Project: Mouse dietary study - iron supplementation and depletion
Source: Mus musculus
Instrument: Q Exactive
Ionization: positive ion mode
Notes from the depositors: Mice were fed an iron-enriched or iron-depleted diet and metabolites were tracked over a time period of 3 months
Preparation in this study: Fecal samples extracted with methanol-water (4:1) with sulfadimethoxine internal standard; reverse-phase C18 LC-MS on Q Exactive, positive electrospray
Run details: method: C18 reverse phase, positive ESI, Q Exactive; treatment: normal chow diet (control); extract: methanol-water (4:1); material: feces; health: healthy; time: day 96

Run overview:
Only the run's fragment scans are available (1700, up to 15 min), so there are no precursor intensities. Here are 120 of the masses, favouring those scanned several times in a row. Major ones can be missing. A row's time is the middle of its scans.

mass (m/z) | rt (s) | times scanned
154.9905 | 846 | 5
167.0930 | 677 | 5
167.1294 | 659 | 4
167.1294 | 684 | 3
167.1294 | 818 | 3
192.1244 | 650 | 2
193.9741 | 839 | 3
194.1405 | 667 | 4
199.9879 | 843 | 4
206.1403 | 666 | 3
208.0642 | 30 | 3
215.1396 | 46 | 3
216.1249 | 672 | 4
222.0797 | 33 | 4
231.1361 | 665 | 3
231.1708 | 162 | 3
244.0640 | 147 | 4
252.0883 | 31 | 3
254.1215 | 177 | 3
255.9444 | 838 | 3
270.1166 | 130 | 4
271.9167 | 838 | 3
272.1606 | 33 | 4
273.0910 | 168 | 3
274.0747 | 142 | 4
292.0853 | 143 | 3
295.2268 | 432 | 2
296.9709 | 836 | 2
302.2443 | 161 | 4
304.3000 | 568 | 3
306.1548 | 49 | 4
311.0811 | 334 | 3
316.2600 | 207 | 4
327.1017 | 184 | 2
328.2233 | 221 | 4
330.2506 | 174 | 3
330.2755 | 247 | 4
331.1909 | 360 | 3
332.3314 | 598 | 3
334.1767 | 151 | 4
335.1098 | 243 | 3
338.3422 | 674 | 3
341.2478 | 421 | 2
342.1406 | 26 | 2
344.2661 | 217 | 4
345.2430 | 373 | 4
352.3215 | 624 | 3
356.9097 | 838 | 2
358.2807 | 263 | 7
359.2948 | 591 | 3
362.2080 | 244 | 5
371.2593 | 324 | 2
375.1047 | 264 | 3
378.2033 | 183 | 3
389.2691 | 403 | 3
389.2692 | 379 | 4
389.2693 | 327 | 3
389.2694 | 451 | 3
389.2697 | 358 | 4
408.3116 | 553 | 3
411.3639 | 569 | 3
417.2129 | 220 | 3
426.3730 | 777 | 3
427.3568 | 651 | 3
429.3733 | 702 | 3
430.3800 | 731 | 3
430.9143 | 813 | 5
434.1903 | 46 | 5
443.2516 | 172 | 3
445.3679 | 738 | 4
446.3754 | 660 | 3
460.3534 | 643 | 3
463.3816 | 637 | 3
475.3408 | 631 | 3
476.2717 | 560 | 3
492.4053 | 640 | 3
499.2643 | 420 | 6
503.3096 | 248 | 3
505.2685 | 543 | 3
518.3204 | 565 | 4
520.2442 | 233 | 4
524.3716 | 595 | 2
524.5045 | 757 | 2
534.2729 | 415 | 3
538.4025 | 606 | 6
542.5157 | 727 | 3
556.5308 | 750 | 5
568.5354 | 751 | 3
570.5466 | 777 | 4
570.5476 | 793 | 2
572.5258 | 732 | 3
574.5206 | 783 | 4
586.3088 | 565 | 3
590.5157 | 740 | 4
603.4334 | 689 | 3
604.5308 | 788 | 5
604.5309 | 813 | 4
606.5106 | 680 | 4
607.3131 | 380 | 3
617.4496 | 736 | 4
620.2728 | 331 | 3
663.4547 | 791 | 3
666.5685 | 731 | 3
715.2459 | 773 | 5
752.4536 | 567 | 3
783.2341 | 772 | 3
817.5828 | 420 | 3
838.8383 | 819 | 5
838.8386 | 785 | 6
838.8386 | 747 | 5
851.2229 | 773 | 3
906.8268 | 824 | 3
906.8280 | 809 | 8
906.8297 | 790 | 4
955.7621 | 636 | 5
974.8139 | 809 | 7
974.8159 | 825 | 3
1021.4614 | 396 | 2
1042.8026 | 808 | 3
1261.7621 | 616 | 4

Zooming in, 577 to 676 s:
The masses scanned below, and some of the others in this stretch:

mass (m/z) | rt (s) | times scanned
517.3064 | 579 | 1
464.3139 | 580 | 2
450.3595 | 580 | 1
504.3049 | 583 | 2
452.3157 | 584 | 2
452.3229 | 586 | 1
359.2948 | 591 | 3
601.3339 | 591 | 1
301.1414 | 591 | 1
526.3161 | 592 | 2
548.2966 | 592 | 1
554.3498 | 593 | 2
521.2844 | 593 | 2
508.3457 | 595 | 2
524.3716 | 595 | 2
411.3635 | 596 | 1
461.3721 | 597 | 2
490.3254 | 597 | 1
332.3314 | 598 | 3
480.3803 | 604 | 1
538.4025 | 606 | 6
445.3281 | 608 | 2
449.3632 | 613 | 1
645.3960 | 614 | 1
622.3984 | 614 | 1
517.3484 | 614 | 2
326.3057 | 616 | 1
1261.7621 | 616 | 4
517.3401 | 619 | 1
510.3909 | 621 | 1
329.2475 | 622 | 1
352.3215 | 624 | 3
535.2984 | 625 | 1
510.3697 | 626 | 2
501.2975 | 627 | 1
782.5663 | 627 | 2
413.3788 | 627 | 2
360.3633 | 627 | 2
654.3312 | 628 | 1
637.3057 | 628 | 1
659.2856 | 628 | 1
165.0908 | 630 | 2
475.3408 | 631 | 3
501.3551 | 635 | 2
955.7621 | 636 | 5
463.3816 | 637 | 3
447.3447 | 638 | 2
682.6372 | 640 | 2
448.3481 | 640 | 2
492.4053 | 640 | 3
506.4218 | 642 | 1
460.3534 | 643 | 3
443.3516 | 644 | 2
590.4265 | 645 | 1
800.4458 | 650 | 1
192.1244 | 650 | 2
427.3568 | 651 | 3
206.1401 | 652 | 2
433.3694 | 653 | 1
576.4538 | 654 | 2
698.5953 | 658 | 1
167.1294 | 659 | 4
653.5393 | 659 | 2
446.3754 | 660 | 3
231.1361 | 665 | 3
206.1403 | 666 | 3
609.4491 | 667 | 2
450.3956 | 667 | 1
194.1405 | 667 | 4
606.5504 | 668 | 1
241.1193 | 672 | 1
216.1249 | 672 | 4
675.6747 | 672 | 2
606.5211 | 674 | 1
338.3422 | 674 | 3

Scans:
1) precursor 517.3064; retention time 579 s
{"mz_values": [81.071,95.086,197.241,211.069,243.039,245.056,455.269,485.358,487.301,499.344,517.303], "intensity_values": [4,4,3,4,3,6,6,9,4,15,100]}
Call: Low-mass fragments fit 95.086 C7H11+, 81.071 C6H9+.

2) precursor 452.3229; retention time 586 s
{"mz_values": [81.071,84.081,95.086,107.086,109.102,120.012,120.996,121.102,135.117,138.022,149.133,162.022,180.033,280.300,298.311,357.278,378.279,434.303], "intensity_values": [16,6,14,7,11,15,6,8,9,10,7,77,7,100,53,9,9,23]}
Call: Low-mass fragments fit 149.133 C11H17+, 135.117 C10H15+, 121.102 C9H13+, 109.102 C8H13+, 107.086 C8H11+, 95.086 C7H11+, 84.081 C5H10N+, 81.071 C6H9+.

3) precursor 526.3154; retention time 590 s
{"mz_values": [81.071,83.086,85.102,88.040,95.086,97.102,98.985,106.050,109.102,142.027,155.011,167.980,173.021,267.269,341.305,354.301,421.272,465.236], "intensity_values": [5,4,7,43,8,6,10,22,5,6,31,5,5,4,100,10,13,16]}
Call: Level 3: C24H48NO9P | [M+H]+ | LPS 18:0 or isomer.
Peaks: 421.272 C21H42O6P+; 354.301 C21H40NO3+; 341.305 C21H41O3+; 267.269 C18H35O+; 173.021 C3H10O6P+; 155.011 C3H8O5P+; 109.102 C8H13+; 106.050 C3H8NO3+; 98.985 H4O4P+; 97.102 C7H13+; 95.086 C7H11+

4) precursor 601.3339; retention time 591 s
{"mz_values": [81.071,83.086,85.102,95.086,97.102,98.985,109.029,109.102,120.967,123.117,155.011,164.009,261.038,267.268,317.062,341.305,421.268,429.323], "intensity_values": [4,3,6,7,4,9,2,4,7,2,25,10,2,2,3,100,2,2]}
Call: Probably LPI 18:0, C27H53O12P, as [M+H]+.
Peaks: 341.305 C21H41O3+; 155.011 C3H8O5P+; 98.985 H4O4P+; 95.086 C7H11+; 85.102 C6H13+; 81.071 C6H9+

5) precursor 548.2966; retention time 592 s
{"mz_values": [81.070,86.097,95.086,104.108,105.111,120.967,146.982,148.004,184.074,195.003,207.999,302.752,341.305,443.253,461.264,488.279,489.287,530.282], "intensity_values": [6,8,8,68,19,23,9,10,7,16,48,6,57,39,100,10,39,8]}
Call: Elutes with scan 3, and together they fit one molecule, C24H48NO9P, as [M+H]+ there and [M+Na]+ here. Tentatively the lipid LPS 18:0 (C24H48NO9P, [M+Na]+).
Peaks: 489.287 C24H44NO7P+•; 488.279 C24H43NO7P+; 461.264 C21H43NaO7P+ (C3H5NO2 lost); 341.305 C21H41O3+; 207.999 C3H8NNaO6P+; 195.003 C3H9NaO6P+; 146.982 C2H5NaO4P+; 104.108 C5H14NO+; 95.086 C7H11+; 86.097 C5H12N+; 81.070 C6H9+

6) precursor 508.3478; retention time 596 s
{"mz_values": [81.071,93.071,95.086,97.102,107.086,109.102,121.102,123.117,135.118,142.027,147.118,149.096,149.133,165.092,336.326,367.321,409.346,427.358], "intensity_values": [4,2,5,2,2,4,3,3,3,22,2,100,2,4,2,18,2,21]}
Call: Ranked ion formulas (unconfirmed): C25H50NO9+, score 0.65; C29H50NO4S+, score 0.15. Top candidate: [M+NH4]+ of C25H46O9. If C25H50NO9+: peaks explained: 367.321 C23H43O3+, 149.096 C10H13O+, 109.102 C8H13+, 95.086 C7H11+, 81.071 C6H9+.

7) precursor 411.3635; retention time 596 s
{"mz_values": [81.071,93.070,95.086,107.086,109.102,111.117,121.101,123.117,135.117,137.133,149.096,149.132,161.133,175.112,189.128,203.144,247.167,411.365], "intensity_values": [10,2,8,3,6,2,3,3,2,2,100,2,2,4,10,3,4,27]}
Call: C29H47O+; most likely C29H46O as [M+H]+. No structure assigned.
Peaks: 411.365 precursor; 189.128 C13H17O+; 149.096 C10H13O+; 109.102 C8H13+; 95.086 C7H11+; 81.071 C6H9+
Possible structures for C29H46O [M+H]+ (probability): CC(C)=CCCC(C)CCCC(C)=CCCC1(C)CCc2cc(C)c(C)c(C)c2O1: 0.13; CC(C)=CCCC(C)=CCCC(C)CCCC1(C)CCc2c(C)cc(C)c(C)c2O1 (in silico): 0.07; other: 0.80

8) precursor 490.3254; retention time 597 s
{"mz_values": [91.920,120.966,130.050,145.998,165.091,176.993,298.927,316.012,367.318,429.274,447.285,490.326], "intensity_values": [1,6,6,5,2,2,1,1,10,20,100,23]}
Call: Probably LPE O-18:0, C23H50NO6P, as [M+Na]+.
Peaks: 490.326 precursor; 447.285 C21H45NaO6P+ (C2H5N lost); 429.274 C21H43NaO5P+ (C2H7NO lost); 367.318 C21H44NaO3+; 145.998 C2H6NNaO3P+; 130.050 C5H8NO3+

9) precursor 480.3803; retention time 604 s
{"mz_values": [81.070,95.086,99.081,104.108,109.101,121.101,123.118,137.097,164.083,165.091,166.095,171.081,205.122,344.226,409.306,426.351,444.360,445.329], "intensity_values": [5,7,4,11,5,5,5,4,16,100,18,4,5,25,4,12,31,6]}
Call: Ion formula probably C27H50N3O4+.
Peaks: 444.360 C27H46N3O2+ (2 H2O lost); 426.351 C27H44N3O+ (3 H2O lost); 205.122 C13H17O2+; 171.081 C12H11O+; 165.091 C10H13O2+; 164.083 C8H10N3O+; 123.118 C9H15+; 121.101 C9H13+; 109.101 C8H13+; 104.108 C5H14NO+; 99.081 C6H11O+; 95.086 C7H11+; 81.070 C6H9+

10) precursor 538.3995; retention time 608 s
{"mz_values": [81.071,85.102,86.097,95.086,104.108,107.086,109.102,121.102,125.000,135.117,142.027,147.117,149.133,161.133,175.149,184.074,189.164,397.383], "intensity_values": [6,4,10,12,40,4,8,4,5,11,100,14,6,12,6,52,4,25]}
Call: The ion is C31H57NO4P+.
Peaks: 397.383 C29H49+; 189.164 C14H21+; 184.074 C5H15NO4P+; 175.149 C13H19+; 161.133 C12H17+; 149.133 C11H17+; 147.117 C11H15+; 142.027 C2H9NO4P+; 135.117 C10H15+; 125.000 C2H6O4P+; 121.102 C9H13+; 109.102 C8H13+; 107.086 C8H11+; 104.108 C5H14NO+; 95.086 C7H11+; 86.097 C5H12N+; 85.102 C6H13+; 81.071 C6H9+

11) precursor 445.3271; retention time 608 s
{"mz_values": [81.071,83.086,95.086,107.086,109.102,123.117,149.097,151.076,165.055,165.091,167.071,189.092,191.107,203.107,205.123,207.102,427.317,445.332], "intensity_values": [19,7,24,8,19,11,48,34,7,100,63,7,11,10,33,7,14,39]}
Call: Level 4: C23H45N2O6+.
Peaks: 445.332 precursor; 427.317 C23H43N2O5+ (H2O lost); 207.102 C12H15O3+; 205.123 C13H17O2+; 203.107 C13H15O2+; 191.107 C12H15O2+; 189.092 C12H13O2+; 167.071 C9H11O3+; 165.091 C10H13O2+; 165.055 C9H9O3+; 151.076 C9H11O2+; 149.097 C10H13O+; 123.117 C9H15+; 109.102 C8H13+; 107.086 C8H11+; 95.086 C7H11+; 83.086 C6H11+; 81.071 C6H9+

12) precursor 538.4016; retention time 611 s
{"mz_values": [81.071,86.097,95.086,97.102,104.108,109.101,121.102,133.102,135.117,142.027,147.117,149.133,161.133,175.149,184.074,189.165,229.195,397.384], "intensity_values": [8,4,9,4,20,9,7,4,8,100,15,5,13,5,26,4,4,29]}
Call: The ion is C31H57NO4P+.
Peaks: 397.384 C29H49+; 184.074 C5H15NO4P+; 175.149 C13H19+; 161.133 C12H17+; 149.133 C11H17+; 147.117 C11H15+; 142.027 C2H9NO4P+; 135.117 C10H15+; 121.102 C9H13+; 109.101 C8H13+; 104.108 C5H14NO+; 95.086 C7H11+; 86.097 C5H12N+; 81.071 C6H9+

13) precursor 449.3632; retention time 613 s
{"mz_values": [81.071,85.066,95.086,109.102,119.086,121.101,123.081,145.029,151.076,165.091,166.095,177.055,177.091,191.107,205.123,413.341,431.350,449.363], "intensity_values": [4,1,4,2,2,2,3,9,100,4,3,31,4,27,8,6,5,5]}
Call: Ion formula probably C28H49O4+.
Peaks: 449.363 precursor; 205.123 C13H17O2+; 191.107 C12H15O2+; 177.055 C10H9O3+; 151.076 C9H11O2+; 145.029 C9H5O2+

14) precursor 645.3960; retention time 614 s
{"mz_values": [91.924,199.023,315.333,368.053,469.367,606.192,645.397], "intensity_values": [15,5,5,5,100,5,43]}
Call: The ion is C35H58NaO9+. A better scan would help confirm this.
Peaks: 645.397 precursor; 469.367 C29H50NaO3+; 199.023 C6H8NaO6+

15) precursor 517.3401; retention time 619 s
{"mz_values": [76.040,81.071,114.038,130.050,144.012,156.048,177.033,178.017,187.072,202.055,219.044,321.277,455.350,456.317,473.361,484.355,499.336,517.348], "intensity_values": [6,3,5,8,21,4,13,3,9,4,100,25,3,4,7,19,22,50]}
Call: Low-mass fragments fit 130.050 C5H8NO3+, 76.040 C2H6NO2+.

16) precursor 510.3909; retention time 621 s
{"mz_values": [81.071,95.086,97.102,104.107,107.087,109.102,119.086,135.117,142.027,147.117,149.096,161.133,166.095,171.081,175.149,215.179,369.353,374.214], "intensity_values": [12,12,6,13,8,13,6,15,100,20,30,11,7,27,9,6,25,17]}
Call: Low-mass fragments fit 161.133 C12H17+, 147.117 C11H15+, 135.117 C10H15+, 119.086 C9H11+, 109.102 C8H13+, 107.087 C8H11+, 104.107 C5H14NO+, 97.102 C7H13+, 95.086 C7H11+, 81.071 C6H9+. Ranked ion formulas (unconfirmed): C26H57NO6P+, score 0.11.

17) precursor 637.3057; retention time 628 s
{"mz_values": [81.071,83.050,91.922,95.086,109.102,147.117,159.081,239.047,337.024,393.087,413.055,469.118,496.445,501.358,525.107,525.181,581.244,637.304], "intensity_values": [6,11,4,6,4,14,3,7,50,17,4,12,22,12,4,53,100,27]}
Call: Tentatively CC(C)(C)c1ccc(OP2(=O)OCC3(CO2)COP(=O)(Oc2ccc(C(C)(C)C)cc2C(C)(C)C)OC3)c(C(C)(C)C)c1 (C33H50O8P2, [M+H]+).
Peaks: 637.304 precursor; 581.244 C29H43O8P2+ (C4H8 lost); 525.181 C25H35O8P2+; 501.358 C31H49O5+; 469.118 C21H27O8P2+; 393.087 C15H23O8P2+; 337.024 C11H15O8P2+; 239.047 C11H12O4P+; 147.117 C11H15+; 95.086 C7H11+; 83.050 C5H7O+; 81.071 C6H9+
Possible structures for C33H50O8P2 [M+H]+ (probability): CC(C)(C)c1ccc(OP2(=O)OCC3(CO2)COP(=O)(Oc2ccc(C(C)(C)C)cc2C(C)(C)C)OC3)c(C(C)(C)C)c1: 0.62; other: 0.38

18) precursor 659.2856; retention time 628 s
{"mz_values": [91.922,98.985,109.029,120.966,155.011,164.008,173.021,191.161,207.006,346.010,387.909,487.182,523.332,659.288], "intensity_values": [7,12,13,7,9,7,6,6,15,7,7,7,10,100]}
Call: Appears at about the same time as scan 17, and the two masses fit one molecule, C33H50O8P2, as [M+H]+ there and [M+Na]+ here. Tentatively CC(C)(C)c1ccc(OP2(=O)OCC3(CO2)COP(=O)(Oc2ccc(C(C)(C)C)cc2C(C)(C)C)OC3)c(C(C)(C)C)c1 (C33H50O8P2, [M+Na]+). Another ion of the same compound would help confirm this.
Peaks: 659.288 precursor; 523.332 C31H49NaO3P+; 487.182 C26H33O5P2+; 164.008 C6H5NaO4+•; 109.029 C6H5O2+

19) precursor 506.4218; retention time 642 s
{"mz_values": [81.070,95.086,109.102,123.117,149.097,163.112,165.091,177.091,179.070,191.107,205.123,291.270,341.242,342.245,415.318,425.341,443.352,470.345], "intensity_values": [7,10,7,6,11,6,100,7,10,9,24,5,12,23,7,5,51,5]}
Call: Ion formula probably C31H56NO4+.
Peaks: 443.352 C29H47O3+; 291.270 C20H35O+; 205.123 C13H17O2+; 191.107 C12H15O2+; 179.070 C10H11O3+; 177.091 C11H13O2+; 165.091 C10H13O2+; 163.112 C11H15O+; 149.097 C10H13O+; 123.117 C9H15+; 109.102 C8H13+; 95.086 C7H11+; 81.070 C6H9+
Possible structures for C31H52O4 [M+NH4]+ (probability): CCOC(=O)C(C)CCCC(C)CCCC(C)CCCC1(C)CCc2c(C)c(O)c(C)c(C)c2O1 (in silico): 0.16; other: 0.84

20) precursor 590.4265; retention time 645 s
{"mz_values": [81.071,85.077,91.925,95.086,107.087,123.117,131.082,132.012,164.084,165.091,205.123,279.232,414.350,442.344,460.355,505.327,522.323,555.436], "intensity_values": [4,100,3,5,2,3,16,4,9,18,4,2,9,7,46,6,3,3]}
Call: Low-mass fragments fit 131.082 C5H11N2O2+, 85.077 C4H9N2+.

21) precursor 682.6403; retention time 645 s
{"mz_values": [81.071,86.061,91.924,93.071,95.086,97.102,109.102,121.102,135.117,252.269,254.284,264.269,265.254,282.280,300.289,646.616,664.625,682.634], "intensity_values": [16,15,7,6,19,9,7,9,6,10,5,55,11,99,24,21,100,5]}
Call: Low-mass fragments fit 135.117 C10H15+, 121.102 C9H13+, 109.102 C8H13+, 97.102 C7H13+, 95.086 C7H11+, 93.071 C7H9+, 86.061 C4H8NO+, 81.071 C6H9+.

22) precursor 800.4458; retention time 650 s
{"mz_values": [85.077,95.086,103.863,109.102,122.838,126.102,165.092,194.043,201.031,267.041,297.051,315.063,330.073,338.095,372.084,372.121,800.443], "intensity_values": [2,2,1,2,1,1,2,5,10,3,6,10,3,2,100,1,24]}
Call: Ion formula probably C41H67N3NaO9S+.
Peaks: 800.443 precursor; 194.043 C7H9NNaO4+
Possible structures for C41H67N3O9S [M+Na]+ (probability): CC(=O)NC(CCC(=O)NC(CSCc1c(O)c(C)c(C)c2c1CCC(C)(CCCC(C)CCCC(C)CCCC(C)C)O2)C(=O)NCC(=O)O)C(=O)O (in silico): 0.14; other: 0.86

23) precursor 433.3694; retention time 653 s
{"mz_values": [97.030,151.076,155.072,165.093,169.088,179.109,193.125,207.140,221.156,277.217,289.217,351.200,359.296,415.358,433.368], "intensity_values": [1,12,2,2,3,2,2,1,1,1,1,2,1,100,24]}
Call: Ranked ion formulas (unconfirmed): C28H49O3+, score 0.93. Top candidate: [M+H]+ of C28H48O3. If C28H49O3+: assigned product ions: 415.358 C28H47O2+, 151.076 C9H11O2+.

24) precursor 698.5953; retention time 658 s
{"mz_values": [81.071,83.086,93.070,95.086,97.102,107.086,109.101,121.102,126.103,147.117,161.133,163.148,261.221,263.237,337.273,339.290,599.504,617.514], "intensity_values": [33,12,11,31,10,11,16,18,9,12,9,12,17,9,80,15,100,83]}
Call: Ion formula probably C41H80NO7+.
Peaks: 617.514 C39H69O5+; 599.504 C39H67O4+; 339.290 C21H39O3+; 337.273 C21H37O3+; 263.237 C18H31O+; 163.148 C12H19+; 161.133 C12H17+; 147.117 C11H15+; 121.102 C9H13+; 109.101 C8H13+; 107.086 C8H11+; 97.102 C7H13+; 95.086 C7H11+; 93.070 C7H9+; 83.086 C6H11+; 81.071 C6H9+

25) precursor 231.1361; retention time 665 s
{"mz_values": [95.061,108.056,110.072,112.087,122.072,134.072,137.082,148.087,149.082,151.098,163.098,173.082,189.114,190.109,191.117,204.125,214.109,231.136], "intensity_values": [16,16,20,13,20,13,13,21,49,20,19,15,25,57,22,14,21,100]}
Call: Ion formula probably C11H15N6+. Another ion of the same compound would help confirm this.
Peaks: 231.136 precursor; 214.109 C11H12N5+ (NH3 lost); 204.125 C10H14N5+ (HCN lost); 191.117 C9H13N5+•; 190.109 C9H12N5+ (C2H3N lost); 189.114 C10H13N4+ (CH2N2 lost); 173.082 C9H9N4+ (C2H6N2 lost); 163.098 C8H11N4+ (C3H4N2 lost); 151.098 C7H11N4+ (C4H4N2 lost); 149.082 C7H9N4+ (C4H6N2 lost); 148.087 C8H10N3+ (C3H5N3 lost); 137.082 C6H9N4+ (C5H6N2 lost); 134.072 C7H8N3+ (C4H7N3 lost); 122.072 C6H8N3+; 112.087 C5H10N3+; 110.072 C5H8N3+; 108.056 C5H6N3+; 95.061 C5H7N2+

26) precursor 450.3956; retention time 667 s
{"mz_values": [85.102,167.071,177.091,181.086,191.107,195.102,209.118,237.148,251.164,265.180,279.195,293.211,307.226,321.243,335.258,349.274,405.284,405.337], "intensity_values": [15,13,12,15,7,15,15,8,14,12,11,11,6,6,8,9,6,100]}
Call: Ranked ion formulas (unconfirmed): C28H52NO3+, score 0.77. Top candidate: [M+H]+ of C28H51NO3. If C28H52NO3+: peaks explained: 405.337 C26H45O3+, 349.274 C22H37O3+, 335.258 C21H35O3+, 321.243 C20H33O3+, 307.226 C19H31O3+, 293.211 C18H29O3+, 279.195 C17H27O3+, 265.180 C16H25O3+, 251.164 C15H23O3+, 237.148 C14H21O3+, 209.118 C12H17O3+, 195.102 C11H15O3+, 191.107 C12H15O2+, 181.086 C10H13O3+, 177.091 C11H13O2+, 167.071 C9H11O3+, 85.102 C6H13+.

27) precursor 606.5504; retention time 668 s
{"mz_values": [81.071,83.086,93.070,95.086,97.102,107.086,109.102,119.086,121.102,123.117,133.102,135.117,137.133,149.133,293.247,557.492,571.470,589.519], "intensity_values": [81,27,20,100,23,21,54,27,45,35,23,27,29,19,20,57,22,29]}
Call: Low-mass fragments fit 149.133 C11H17+, 137.133 C10H17+, 135.117 C10H15+, 133.102 C10H13+, 123.117 C9H15+, 121.102 C9H13+, 119.086 C9H11+, 109.102 C8H13+, 107.086 C8H11+, 97.102 C7H13+, 95.086 C7H11+, 93.070 C7H9+, 83.086 C6H11+, 81.071 C6H9+.

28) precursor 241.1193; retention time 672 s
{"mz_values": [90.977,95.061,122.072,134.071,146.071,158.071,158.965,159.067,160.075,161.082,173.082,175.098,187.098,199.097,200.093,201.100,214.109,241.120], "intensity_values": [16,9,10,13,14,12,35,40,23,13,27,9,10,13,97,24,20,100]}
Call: Ion formula probably C12H13N6+.
Peaks: 241.120 precursor; 214.109 C11H12N5+ (HCN lost); 200.093 C10H10N5+ (C2H3N lost); 187.098 C10H11N4+ (C2H2N2 lost); 175.098 C9H11N4+ (C3H2N2 lost); 173.082 C9H9N4+ (C3H4N2 lost); 161.082 C8H9N4+ (C4H4N2 lost); 160.075 C8H8N4+•; 159.067 C8H7N4+ (C4H6N2 lost); 158.071 C9H8N3+ (C3H5N3 lost); 146.071 C8H8N3+ (C4H5N3 lost); 134.071 C7H8N3+; 122.072 C6H8N3+; 95.061 C5H7N2+

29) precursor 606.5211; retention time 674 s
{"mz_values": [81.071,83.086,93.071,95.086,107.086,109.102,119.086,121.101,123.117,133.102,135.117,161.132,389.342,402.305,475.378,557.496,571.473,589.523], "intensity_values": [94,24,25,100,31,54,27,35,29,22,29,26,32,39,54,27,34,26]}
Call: Low-mass fragments fit 161.132 C12H17+, 135.117 C10H15+, 133.102 C10H13+, 123.117 C9H15+, 121.101 C9H13+, 119.086 C9H11+, 109.102 C8H13+, 107.086 C8H11+, 95.086 C7H11+, 93.071 C7H9+, 83.086 C6H11+, 81.071 C6H9+. Ranked ion formulas (unconfirmed): C36H68N3O4+, score 0.13.

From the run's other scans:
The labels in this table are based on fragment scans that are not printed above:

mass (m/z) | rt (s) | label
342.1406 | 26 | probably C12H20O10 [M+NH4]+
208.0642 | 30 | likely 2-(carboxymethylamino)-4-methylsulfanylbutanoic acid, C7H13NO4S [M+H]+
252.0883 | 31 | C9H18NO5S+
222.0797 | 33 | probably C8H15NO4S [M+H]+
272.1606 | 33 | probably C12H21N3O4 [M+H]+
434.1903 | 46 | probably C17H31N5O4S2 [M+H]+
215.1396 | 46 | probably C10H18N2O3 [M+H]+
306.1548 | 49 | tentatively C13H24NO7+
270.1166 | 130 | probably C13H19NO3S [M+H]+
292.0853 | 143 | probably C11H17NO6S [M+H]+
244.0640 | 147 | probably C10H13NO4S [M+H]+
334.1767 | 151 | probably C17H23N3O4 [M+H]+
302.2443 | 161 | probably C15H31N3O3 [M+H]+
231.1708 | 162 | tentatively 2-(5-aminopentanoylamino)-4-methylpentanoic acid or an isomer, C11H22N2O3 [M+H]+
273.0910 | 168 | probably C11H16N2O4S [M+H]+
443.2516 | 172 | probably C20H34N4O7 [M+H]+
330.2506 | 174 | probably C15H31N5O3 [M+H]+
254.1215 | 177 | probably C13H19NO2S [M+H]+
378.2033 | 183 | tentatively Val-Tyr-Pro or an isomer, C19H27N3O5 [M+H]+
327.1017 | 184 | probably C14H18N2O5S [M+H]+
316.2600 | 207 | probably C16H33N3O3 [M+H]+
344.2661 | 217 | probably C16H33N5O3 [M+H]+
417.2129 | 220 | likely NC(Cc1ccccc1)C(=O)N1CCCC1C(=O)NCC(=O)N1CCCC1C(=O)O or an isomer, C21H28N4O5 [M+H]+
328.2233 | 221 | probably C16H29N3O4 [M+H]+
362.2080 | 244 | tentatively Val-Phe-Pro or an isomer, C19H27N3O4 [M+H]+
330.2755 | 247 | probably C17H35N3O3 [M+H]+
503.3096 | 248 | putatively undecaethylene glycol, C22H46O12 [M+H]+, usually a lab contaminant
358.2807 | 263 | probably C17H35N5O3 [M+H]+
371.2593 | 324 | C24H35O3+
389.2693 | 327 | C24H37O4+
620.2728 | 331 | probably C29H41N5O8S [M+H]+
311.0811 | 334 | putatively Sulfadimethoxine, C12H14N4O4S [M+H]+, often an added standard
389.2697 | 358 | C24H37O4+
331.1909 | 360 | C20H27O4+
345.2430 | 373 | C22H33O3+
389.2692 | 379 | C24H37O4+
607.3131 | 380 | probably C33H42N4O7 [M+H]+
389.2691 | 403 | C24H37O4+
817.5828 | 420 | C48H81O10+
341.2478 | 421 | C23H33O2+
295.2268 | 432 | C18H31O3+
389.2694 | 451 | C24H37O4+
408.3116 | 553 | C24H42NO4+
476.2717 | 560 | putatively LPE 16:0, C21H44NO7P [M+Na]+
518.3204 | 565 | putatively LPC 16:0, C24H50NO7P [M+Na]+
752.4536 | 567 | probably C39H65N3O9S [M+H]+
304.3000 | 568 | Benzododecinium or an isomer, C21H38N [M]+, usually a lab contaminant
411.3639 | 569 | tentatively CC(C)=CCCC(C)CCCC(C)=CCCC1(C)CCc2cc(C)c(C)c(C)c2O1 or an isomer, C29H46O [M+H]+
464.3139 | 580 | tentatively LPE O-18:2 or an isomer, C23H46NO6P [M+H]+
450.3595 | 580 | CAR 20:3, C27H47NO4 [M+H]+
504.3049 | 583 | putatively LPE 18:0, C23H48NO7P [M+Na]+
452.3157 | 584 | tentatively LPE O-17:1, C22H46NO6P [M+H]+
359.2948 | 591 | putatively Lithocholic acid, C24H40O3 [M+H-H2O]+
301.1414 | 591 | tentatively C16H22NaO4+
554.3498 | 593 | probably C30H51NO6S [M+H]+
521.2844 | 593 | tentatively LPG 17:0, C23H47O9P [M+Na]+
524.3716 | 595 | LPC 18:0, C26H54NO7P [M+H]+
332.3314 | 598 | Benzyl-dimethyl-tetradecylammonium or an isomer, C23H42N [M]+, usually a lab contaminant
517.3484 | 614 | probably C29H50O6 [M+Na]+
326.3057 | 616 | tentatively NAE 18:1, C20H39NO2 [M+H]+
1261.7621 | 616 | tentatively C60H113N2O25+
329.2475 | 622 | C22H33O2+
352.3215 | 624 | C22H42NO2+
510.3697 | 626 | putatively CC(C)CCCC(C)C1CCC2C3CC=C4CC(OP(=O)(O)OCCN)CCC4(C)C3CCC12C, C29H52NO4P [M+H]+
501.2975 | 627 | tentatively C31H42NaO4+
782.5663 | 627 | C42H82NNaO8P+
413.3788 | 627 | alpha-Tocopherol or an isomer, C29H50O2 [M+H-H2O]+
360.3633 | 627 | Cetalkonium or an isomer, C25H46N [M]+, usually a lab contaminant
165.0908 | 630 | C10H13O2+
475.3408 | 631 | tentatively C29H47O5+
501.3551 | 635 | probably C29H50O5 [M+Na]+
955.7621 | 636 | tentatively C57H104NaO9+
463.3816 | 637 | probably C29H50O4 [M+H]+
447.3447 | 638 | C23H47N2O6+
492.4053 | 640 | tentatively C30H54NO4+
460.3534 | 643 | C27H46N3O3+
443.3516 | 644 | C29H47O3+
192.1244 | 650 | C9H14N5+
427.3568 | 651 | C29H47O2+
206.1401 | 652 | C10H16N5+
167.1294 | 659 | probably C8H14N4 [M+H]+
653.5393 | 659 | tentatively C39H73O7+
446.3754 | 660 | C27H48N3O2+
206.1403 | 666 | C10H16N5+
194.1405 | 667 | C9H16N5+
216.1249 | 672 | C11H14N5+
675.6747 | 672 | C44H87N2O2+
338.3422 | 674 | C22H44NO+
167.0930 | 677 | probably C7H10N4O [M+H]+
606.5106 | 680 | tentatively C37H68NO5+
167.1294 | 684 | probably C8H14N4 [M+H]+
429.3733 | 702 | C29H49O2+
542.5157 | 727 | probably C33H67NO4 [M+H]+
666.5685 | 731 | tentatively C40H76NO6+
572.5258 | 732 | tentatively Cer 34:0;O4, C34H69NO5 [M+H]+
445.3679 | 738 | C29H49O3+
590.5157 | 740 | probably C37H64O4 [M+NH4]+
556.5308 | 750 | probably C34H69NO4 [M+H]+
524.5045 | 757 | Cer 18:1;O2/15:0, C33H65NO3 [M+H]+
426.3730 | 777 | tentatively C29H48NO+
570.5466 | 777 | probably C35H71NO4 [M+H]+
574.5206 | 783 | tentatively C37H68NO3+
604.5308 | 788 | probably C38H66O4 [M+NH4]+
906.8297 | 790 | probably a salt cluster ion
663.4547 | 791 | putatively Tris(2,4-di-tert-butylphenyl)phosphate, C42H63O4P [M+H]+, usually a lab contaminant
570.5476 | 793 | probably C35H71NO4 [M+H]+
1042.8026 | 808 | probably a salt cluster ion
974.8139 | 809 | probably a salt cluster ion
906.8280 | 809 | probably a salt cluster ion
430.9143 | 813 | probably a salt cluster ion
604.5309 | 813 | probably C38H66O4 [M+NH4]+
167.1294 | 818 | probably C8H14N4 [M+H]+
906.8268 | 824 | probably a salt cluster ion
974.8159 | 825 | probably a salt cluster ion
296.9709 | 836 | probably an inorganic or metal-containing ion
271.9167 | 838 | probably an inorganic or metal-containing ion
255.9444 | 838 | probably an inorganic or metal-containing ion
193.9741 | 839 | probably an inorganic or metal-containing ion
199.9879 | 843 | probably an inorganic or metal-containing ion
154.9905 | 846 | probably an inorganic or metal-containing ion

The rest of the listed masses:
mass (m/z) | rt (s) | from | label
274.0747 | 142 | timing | probably [M+H-H2O]+ of the molecule that gives 292.0853 (C11H17NO6S)
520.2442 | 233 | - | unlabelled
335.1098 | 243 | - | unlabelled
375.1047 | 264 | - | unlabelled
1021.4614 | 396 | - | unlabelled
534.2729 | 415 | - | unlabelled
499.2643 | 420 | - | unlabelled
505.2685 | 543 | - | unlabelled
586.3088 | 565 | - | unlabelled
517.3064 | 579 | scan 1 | unlabelled
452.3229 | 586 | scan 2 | unlabelled
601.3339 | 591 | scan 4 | likely LPI 18:0, C27H53O12P [M+H]+
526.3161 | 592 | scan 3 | tentatively LPS 18:0 or an isomer, C24H48NO9P [M+H]+
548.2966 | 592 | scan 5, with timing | probably [M+Na]+ of the molecule that gives 526.3161 (tentatively LPS 18:0 or an isomer)
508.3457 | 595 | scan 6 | unlabelled
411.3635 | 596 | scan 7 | probably C29H46O [M+H]+
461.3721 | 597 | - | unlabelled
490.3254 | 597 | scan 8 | likely LPE O-18:0, C23H50NO6P [M+Na]+
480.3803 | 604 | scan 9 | tentatively C27H50N3O4+
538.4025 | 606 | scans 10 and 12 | C31H57NO4P+
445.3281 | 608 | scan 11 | C23H45N2O6+
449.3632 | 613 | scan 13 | tentatively C28H49O4+
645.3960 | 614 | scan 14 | probably C35H58NaO9+
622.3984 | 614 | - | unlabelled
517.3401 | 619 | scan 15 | unlabelled
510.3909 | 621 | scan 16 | unlabelled
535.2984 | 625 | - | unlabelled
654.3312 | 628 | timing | probably [M+NH4]+ of the molecule that gives 637.3057 (C33H50O8P2), usually a lab contaminant
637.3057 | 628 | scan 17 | tentatively CC(C)(C)c1ccc(OP2(=O)OCC3(CO2)COP(=O)(Oc2ccc(C(C)(C)C)cc2C(C)(C)C)OC3)c(C(C)(C)C)c1, C33H50O8P2 [M+H]+, usually a lab contaminant
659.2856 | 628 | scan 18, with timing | probably [M+Na]+ of the molecule that gives 637.3057 (C33H50O8P2), usually a lab contaminant
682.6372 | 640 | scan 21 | unlabelled
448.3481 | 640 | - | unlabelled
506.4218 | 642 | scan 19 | tentatively C31H56NO4+
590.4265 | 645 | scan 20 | unlabelled
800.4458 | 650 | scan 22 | tentatively C41H67N3NaO9S+
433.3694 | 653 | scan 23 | unlabelled
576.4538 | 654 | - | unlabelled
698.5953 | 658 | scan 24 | tentatively C41H80NO7+
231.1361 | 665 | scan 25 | tentatively C11H15N6+
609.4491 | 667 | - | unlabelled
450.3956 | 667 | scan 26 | unlabelled
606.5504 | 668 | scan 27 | unlabelled
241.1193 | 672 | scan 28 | tentatively C12H13N6+
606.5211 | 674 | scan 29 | unlabelled
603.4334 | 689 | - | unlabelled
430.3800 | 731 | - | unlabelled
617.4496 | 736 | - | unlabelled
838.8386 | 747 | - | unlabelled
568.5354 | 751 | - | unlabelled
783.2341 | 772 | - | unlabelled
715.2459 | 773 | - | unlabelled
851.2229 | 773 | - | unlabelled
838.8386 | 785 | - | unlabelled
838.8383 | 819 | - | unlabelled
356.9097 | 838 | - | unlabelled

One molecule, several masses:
- At 143 s, 2 masses probably come from one molecule, C11H17NO6S: 292.0853 [M+H]+ and 274.0747 [M+H-H2O]+.
- At 592 s, 2 masses probably come from one molecule, tentatively LPS 18:0 or an isomer (C24H48NO9P): 526.3161 [M+H]+ and 548.2966 [M+Na]+.
- At 628 s, 3 masses probably come from one molecule, tentatively CC(C)(C)c1ccc(OP2(=O)OCC3(CO2)COP(=O)(Oc2ccc(C(C)(C)C)cc2C(C)(C)C)OC3)c(C(C)(C)C)c1 (C33H50O8P2), usually a lab contaminant: 637.3057 [M+H]+, 659.2856 [M+Na]+ and 654.3312 [M+NH4]+.